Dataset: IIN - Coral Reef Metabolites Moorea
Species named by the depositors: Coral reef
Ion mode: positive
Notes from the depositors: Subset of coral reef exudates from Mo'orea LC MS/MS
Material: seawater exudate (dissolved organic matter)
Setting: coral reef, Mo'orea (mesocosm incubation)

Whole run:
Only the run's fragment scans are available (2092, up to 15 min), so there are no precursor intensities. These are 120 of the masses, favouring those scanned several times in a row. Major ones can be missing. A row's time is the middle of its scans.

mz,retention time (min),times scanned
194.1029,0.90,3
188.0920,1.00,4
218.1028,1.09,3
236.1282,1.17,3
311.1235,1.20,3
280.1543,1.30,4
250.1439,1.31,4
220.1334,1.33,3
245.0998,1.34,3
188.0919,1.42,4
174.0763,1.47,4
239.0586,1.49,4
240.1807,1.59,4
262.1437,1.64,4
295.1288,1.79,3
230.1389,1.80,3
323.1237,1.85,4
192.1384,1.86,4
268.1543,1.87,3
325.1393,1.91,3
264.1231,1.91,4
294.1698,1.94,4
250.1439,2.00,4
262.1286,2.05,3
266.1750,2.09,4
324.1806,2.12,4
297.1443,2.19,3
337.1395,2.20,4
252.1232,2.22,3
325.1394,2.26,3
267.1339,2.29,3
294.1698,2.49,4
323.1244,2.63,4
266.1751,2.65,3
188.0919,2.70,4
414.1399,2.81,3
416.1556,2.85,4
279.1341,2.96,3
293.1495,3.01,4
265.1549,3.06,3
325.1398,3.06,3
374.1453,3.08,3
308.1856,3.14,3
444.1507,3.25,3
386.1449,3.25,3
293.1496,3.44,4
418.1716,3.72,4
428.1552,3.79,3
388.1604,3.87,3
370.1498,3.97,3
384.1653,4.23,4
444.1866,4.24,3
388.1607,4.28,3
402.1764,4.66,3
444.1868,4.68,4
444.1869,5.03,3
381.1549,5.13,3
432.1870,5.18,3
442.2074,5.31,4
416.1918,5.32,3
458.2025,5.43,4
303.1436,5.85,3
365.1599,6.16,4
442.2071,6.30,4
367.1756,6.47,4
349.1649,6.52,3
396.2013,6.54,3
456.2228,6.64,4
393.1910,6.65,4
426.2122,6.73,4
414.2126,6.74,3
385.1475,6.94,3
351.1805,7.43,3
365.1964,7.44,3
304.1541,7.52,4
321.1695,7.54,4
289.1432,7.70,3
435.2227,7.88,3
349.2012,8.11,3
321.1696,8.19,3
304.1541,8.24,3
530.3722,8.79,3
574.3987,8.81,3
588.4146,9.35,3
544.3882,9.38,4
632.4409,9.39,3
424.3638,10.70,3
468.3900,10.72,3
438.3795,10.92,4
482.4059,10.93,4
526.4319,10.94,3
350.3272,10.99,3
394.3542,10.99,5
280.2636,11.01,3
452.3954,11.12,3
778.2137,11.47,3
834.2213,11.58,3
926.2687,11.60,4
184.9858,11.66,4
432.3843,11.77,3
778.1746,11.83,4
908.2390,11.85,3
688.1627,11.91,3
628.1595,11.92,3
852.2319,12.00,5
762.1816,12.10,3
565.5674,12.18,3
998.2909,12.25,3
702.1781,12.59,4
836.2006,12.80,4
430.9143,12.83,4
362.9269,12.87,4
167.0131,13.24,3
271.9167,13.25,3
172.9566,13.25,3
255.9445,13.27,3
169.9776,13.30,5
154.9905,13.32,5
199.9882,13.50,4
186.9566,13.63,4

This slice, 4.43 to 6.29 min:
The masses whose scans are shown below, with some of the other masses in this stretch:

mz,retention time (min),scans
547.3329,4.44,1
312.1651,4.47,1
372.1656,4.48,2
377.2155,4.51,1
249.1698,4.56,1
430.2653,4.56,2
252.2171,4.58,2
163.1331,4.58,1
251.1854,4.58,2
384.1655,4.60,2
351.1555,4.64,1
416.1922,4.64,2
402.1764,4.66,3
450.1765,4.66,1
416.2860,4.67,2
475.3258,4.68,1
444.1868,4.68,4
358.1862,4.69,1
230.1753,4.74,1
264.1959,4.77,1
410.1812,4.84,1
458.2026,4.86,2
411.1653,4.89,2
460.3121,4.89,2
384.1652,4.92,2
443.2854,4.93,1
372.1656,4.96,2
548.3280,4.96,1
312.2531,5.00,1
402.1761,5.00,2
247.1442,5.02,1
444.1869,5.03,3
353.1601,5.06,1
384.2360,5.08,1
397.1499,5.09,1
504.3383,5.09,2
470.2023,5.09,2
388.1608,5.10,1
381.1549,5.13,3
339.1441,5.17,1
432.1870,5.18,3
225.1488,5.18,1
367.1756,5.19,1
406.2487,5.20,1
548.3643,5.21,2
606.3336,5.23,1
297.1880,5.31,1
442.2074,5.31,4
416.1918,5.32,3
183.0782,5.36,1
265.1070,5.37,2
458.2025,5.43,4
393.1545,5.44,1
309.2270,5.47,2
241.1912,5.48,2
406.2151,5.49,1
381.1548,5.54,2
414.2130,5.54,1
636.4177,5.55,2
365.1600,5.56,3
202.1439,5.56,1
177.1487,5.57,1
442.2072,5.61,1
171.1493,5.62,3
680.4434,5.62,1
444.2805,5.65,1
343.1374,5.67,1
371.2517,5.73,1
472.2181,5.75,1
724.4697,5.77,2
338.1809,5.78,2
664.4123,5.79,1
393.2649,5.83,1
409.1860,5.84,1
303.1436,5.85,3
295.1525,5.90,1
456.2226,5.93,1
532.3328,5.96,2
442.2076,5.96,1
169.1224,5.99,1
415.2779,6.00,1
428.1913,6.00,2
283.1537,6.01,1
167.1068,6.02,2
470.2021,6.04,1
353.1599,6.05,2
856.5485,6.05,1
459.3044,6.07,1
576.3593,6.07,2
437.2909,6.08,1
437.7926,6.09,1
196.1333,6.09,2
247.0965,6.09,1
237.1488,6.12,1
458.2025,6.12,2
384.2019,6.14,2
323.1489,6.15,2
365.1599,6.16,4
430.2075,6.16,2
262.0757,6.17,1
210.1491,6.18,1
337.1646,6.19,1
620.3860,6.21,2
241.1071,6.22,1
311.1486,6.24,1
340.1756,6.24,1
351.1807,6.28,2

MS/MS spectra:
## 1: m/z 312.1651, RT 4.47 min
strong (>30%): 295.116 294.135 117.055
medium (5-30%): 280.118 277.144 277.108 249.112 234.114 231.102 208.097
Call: The ion is C12H26NO8+.

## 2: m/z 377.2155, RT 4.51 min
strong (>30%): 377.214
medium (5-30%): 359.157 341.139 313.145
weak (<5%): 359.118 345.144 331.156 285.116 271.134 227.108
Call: Best ion formula, uncertain: C16H34NaO8+. Another ion of the same compound would help confirm this.

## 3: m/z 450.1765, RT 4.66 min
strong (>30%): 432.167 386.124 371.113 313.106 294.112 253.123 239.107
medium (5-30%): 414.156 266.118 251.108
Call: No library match. Candidate ion formulas, none certain: C20H30ClN3NaO5+, score 0.14. Mass differences fit 2 H2O to 414.156.

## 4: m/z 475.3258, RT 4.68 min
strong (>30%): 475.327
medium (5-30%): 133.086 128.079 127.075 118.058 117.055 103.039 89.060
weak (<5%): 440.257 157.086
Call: Tentatively O=C1CCCCC(=O)NCCCCCCNC(=O)CCCCC(=O)NCCCCCCN1 (C24H44N4O4, [M+Na]+). Another ion of the same compound would help confirm this. Confidence 0.54.

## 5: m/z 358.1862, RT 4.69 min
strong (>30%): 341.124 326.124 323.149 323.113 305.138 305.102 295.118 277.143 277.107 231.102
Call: Likely formula C17H24O7 ([M+NH4]+, ion C17H28NO7+). Confidence 0.89.

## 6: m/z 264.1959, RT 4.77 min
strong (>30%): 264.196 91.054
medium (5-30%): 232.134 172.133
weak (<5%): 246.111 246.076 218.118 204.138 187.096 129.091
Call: Likely formula C16H26NO2 ([M]+, ion C16H26NO2+). Confidence 0.89.
Structure candidates, most likely first: COC(=O)CCCCC[N+](C)(C)Cc1ccccc1 as [M]+ (in silico) 21%; methyl 6-[benzyl(ethyl)amino]hexanoate, CCN(CCCCCC(=O)OC)Cc1ccccc1 as [M+H]+ 9%; something else 70%

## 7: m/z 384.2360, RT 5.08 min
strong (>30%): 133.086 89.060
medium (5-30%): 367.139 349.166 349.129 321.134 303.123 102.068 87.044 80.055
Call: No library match. No formula scored well. Fragments with one fitting formula: 133.086 C6H13O3+, 89.060 C4H9O2+, 87.044 C4H7O2+.

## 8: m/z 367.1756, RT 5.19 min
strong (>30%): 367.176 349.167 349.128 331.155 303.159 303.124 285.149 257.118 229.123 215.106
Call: Likely formula C19H26O7 ([M+H]+, ion C19H27O7+). Confidence 0.96.

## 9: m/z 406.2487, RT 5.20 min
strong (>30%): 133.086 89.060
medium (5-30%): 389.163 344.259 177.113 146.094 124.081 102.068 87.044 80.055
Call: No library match. No formula scored well. Fragments with one fitting formula: 133.086 C6H13O3+, 89.060 C4H9O2+, 87.044 C4H7O2+.

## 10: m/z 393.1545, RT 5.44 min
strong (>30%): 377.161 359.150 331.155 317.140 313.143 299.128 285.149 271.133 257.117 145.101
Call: Likely formula C20H24O8 ([M+H]+, ion C20H25O8+). Confidence 0.82.

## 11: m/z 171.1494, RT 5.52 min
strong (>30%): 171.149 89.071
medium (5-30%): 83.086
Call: Likely formula C9H18N2O ([M+H]+, ion C9H19N2O+). Confidence 0.93.
Structure candidates for C9H18N2O [M+H]+, most likely first: 2-amino-N-cyclohexylpropanamide, CC(N)C(=O)NC1CCCCC1 8%; 2-(methylamino)-N-(1-methylcyclopentyl)acetamide, CNCC(=O)NC1(C)CCCC1 4%; 1-Cyclohexyl-3-ethylurea, CCNC(=O)NC1CCCCC1 4%; something else 84%

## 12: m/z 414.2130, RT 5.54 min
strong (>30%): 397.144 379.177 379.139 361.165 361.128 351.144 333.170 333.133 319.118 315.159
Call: Likely formula C20H28O8 ([M+NH4]+, ion C20H32NO8+). Confidence 0.96.

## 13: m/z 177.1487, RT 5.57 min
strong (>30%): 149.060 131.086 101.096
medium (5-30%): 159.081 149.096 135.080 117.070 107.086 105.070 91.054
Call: Likely formula C9H20O3 ([M+H]+, ion C9H21O3+).

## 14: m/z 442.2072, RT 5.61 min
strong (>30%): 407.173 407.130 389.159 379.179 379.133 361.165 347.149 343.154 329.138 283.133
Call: Likely formula C21H28O9 ([M+NH4]+, ion C21H32NO9+). Confidence 0.97.

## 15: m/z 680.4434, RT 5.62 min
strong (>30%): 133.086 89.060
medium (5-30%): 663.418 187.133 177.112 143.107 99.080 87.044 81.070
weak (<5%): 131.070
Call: [M+NH4]+ of C30H62O15; a weak lead is OCCOCCOCCOCCOCCOCCOCCCCOCCOCCOCCOCCOCCOCCOCCO or something close to it. Confidence 0.52.

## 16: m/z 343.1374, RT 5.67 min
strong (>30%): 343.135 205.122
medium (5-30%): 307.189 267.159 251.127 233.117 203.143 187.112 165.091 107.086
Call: Likely formula C14H24O8 ([M+Na]+, ion C14H24NaO8+). This scan alone may not settle the call. Confidence 0.89.

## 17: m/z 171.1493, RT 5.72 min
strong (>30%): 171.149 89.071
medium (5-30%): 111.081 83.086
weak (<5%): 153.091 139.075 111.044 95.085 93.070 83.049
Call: Likely formula C9H18N2O ([M+H]+, ion C9H19N2O+). Confidence 0.89.
Structure candidates for C9H18N2O [M+H]+, most likely first: 3-Cyclohexyl-1,1-dimethylurea, CN(C)C(=O)NC1CCCCC1 18%; 1-Cyclohexyl-3-ethylurea, CCNC(=O)NC1CCCCC1 5%; something else 77%

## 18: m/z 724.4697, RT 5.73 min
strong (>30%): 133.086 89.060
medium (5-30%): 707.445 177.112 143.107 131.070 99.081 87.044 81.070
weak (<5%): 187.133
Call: Best ion formula, uncertain: C32H70NO16+. Confidence 0.59.
Structure candidates for C32H66O16 [M+NH4]+, most likely first: OCCOCCOCCOCCOCCOCCOCCOCCCCOCCOCCOCCOCCOCCOCCOCCO (in silico) 11%; CCOCCOCCOCCOCCOCCOCCOCCOCCOCCOCCOCCOCCOCCOCCOCCO 4%; something else 85%

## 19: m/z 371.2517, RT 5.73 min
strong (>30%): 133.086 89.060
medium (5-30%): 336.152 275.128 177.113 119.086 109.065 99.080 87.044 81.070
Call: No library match. No formula scored well. Fragments with one fitting formula: 133.086 C6H13O3+, 99.080 C6H11O+, 89.060 C4H9O2+, 87.044 C4H7O2+, 81.070 C6H9+.

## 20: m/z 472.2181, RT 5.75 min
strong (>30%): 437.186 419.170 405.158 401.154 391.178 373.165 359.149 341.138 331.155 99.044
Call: The ion is C22H34NO10+. Confidence 0.99.

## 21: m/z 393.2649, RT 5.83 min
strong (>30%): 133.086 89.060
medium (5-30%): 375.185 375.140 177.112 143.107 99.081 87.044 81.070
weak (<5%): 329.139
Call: Best ion formula, uncertain: C23H37O5+. Confidence 0.70.

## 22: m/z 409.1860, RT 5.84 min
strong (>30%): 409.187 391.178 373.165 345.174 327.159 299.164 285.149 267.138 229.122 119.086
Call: Best ion formula, uncertain: C21H29O8+. Confidence 0.77. Likely class: Prenol lipids.

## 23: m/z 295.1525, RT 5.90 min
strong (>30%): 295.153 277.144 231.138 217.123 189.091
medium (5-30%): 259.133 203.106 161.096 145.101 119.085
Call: Best ion formula, uncertain: C12H19N6O3+. The call may need more than this one scan. Confidence 0.68.
Structure candidates for C12H18N6O3 [M+H]+, most likely first: Puromycin aminonucleoside, CN(C)c1ncnc2c1ncn2C1OC(CO)C(N)C1O 52%; CN(C)c1ncnc2c1ncn2C1OC(CO)C(O)C1N 3%; something else 45%

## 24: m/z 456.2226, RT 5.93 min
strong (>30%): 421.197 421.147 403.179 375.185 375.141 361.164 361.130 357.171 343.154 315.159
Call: The ion is C22H34NO9+. This scan alone may not settle the call.

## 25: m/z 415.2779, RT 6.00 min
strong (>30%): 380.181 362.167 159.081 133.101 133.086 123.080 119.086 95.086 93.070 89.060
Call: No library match. No formula scored well. Fragments with one fitting formula: 133.086 C6H13O3+, 119.086 C9H11+, 95.086 C7H11+, 93.070 C7H9+, 89.060 C4H9O2+.

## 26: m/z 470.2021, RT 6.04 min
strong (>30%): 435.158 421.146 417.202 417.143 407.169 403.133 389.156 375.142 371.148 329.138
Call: Likely formula C22H28O10 ([M+NH4]+, ion C22H32NO10+). Confidence 0.91.

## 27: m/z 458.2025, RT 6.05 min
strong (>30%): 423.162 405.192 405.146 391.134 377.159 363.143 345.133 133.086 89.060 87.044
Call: The ion is C21H32NO10+. Confidence 1.00.

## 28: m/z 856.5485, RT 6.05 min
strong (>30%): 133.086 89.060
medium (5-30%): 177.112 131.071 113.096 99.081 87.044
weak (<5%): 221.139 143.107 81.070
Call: Best ion formula, uncertain: C38H82NO19+. Confidence 0.66.
Structure candidates for C38H78O19 [M+NH4]+, most likely first: CCC(CO)(COCCOCCOCCOCCOCCOCCOCCOCCO)COCCOCCOCCOCCOCCOCCOCCOCCO (in silico) 8%; OCCOCCOCCOCCOCCOCCOCCOCCOCCCCOCCOCCOCCOCCOCCOCCOCCOCCOCCO 4%; something else 88%

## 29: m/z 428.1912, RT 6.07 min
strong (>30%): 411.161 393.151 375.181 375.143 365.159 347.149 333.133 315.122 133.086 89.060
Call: Likely formula C20H26O9 ([M+NH4]+, ion C20H30NO9+). Confidence 0.96.

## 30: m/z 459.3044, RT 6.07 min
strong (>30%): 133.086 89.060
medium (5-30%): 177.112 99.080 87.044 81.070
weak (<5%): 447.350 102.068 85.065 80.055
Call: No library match. No formula scored well. Fragments with one fitting formula: 133.086 C6H13O3+, 99.080 C6H11O+, 89.060 C4H9O2+, 87.044 C4H7O2+, 81.070 C6H9+.

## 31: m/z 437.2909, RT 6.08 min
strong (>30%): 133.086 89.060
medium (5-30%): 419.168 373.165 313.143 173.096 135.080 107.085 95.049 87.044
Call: Likely formula C25H40O6 ([M+H]+, ion C25H41O6+). Confidence 0.77.

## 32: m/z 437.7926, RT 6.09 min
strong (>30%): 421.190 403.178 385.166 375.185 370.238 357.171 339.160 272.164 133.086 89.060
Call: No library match. No formula scored well. Fragments with one fitting formula: 133.086 C6H13O3+, 89.060 C4H9O2+.

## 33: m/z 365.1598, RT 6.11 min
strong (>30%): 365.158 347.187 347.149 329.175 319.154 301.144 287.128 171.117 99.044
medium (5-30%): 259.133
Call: Likely formula C19H24O7 ([M+H]+, ion C19H25O7+). Confidence 0.92.

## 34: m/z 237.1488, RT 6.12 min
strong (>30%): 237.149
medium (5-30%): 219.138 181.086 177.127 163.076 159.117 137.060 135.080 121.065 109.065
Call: Likely formula C14H20O3 ([M+H]+, ion C14H21O3+). Confidence 0.90.

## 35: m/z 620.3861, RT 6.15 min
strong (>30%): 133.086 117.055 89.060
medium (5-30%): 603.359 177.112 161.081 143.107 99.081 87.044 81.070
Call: Likely formula C27H54O14 ([M+NH4]+, ion C27H58NO14+). Confidence 0.99.

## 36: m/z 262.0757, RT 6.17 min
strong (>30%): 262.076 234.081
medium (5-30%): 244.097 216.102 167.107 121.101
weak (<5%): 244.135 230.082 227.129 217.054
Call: Reads as metal adduct ion. Confidence 0.50.

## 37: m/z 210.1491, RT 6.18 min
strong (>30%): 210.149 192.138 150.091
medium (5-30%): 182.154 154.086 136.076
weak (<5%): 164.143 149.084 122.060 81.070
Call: Likely formula C12H19NO2 ([M+H]+, ion C12H20NO2+). Confidence 0.97.

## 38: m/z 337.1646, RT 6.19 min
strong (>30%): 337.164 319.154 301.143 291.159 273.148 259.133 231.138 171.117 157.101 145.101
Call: The ion is C18H25O6+. Confidence 1.00.

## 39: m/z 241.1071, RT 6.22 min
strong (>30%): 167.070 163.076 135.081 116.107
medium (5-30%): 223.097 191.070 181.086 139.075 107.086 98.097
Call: Likely formula C12H16O5 ([M+H]+, ion C12H17O5+). Confidence 0.89.

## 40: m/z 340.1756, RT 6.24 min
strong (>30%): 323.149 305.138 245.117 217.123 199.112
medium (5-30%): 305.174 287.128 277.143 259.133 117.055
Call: The ion is C17H26NO6+. Confidence 1.00.

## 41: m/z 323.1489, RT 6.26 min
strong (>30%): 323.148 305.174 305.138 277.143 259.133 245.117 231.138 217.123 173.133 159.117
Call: Likely formula C17H22O6 ([M+H]+, ion C17H23O6+). Confidence 0.85.

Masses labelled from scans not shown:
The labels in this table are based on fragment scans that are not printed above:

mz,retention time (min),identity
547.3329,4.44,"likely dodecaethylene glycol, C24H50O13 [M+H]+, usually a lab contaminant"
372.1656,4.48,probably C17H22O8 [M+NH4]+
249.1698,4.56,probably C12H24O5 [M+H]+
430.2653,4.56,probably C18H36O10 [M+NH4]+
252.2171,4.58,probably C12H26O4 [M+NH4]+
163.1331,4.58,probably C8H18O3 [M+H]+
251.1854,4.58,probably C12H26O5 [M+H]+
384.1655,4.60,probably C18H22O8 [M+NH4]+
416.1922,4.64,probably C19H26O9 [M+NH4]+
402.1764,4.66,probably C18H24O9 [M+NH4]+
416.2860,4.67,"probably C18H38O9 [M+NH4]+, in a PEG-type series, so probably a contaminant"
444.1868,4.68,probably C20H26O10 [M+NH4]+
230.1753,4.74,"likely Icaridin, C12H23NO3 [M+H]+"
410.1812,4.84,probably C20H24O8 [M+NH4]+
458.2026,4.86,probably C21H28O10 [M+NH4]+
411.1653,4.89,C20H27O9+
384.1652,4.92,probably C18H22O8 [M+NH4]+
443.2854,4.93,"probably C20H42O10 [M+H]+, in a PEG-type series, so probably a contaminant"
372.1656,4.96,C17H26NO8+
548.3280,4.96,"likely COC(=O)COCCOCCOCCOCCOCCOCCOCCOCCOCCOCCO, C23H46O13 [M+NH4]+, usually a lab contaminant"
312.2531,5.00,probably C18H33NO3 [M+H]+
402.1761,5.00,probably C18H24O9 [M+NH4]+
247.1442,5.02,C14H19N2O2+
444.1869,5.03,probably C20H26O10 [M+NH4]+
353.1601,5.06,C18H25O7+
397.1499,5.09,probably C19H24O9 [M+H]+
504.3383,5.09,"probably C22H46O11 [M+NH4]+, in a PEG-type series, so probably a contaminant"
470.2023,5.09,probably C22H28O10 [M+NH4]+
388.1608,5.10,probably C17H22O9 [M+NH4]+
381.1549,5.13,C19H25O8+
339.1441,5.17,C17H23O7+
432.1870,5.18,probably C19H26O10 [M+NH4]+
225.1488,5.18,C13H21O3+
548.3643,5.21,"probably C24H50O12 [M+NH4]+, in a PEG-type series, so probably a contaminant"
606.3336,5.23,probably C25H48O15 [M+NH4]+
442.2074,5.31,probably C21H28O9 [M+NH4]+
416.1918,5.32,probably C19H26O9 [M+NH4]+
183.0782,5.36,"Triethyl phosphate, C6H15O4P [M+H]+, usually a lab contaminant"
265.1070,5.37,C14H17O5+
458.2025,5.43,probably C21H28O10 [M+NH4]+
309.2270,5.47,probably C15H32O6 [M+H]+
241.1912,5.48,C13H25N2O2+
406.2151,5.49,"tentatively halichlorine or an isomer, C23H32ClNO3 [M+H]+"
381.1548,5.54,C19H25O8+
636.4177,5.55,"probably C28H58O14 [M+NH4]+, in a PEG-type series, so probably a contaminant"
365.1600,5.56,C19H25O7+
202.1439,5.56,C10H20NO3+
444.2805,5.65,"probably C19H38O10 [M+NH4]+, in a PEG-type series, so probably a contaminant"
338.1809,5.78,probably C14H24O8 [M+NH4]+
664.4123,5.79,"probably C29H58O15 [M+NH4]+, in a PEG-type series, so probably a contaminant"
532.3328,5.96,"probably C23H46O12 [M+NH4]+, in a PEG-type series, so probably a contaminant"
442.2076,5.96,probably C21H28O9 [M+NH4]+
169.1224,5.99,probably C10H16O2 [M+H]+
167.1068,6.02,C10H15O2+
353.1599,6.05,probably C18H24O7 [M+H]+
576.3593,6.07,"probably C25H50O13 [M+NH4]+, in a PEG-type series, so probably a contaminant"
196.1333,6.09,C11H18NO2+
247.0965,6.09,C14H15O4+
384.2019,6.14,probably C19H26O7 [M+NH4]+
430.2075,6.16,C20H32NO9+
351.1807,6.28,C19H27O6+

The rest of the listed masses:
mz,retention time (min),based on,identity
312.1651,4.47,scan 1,probably C12H26NO8+
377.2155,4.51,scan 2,tentatively C16H34NaO8+
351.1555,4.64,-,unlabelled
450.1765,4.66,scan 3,unlabelled
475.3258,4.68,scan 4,"tentatively O=C1CCCCC(=O)NCCCCCCNC(=O)CCCCC(=O)NCCCCCCN1, C24H44N4O4 [M+Na]+, usually a lab contaminant"
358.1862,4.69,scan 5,probably C17H24O7 [M+NH4]+
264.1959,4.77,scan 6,probably C16H26NO2 [M]+
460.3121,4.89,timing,"probably [M+NH4]+ of the molecule that gives 443.2854 (C20H42O10), in a PEG-type series, so probably a contaminant"
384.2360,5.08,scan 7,unlabelled
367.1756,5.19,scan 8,probably C19H26O7 [M+H]+
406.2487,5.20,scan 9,unlabelled
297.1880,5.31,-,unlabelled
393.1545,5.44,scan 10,probably C20H24O8 [M+H]+
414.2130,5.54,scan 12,probably C20H28O8 [M+NH4]+
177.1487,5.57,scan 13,probably C9H20O3 [M+H]+
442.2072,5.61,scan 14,probably C21H28O9 [M+NH4]+
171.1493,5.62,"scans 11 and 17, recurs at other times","probably C9H18N2O [M+H]+ (perhaps background, or a peak's tail)"
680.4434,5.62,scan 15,"tentatively OCCOCCOCCOCCOCCOCCOCCCCOCCOCCOCCOCCOCCOCCOCCO or an isomer, C30H62O15 [M+NH4]+, usually a lab contaminant"
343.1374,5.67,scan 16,probably C14H24O8 [M+Na]+
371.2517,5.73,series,"likely an ethoxylated polymer, one of a series 44.026 Da apart in neutral mass"
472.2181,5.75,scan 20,C22H34NO10+
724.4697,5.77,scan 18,"tentatively C32H70NO16+, in a PEG-type series, so probably a contaminant"
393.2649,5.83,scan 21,"tentatively C23H37O5+, in a PEG-type series, so probably a contaminant"
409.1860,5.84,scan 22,tentatively C21H29O8+
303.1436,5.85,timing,probably [M+H-H2O]+ of the molecule that gives 338.1809 (C14H24O8)
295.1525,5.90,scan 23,tentatively C12H19N6O3+
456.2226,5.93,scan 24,probably C22H34NO9+
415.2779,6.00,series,"likely an ethoxylated polymer, one of a series 44.026 Da apart in neutral mass"
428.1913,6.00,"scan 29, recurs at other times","probably C20H26O9 [M+NH4]+ (perhaps background, or a peak's tail)"
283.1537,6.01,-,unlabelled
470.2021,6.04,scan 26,probably C22H28O10 [M+NH4]+
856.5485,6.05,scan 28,"tentatively C38H82NO19+, in a PEG-type series, so probably a contaminant"
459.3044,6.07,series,"likely an ethoxylated polymer, one of a series 44.026 Da apart in neutral mass"
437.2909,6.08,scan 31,"probably C25H40O6 [M+H]+, in a PEG-type series, so probably a contaminant"
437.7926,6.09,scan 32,unlabelled
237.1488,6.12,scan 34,probably C14H20O3 [M+H]+
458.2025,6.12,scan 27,C21H32NO10+
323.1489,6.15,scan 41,probably C17H22O6 [M+H]+
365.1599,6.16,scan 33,probably C19H24O7 [M+H]+
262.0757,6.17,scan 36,probably a metal adduct ion
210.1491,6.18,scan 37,probably C12H19NO2 [M+H]+
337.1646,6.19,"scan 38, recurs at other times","C18H25O6+ (perhaps background, or a peak's tail)"
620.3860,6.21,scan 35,"probably C27H54O14 [M+NH4]+, in a PEG-type series, so probably a contaminant"
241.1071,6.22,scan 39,probably C12H16O5 [M+H]+
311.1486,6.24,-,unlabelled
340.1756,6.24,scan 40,C17H26NO6+

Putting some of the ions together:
- At 4.93 min, 2 masses probably come from one molecule, C20H42O10, in a PEG-type series, so probably a contaminant: 443.2854 [M+H]+ and 460.3121 [M+NH4]+.
- At 5.78 min, 2 masses probably come from one molecule, C14H24O8: 338.1809 [M+NH4]+ and 303.1436 [M+H-H2O]+.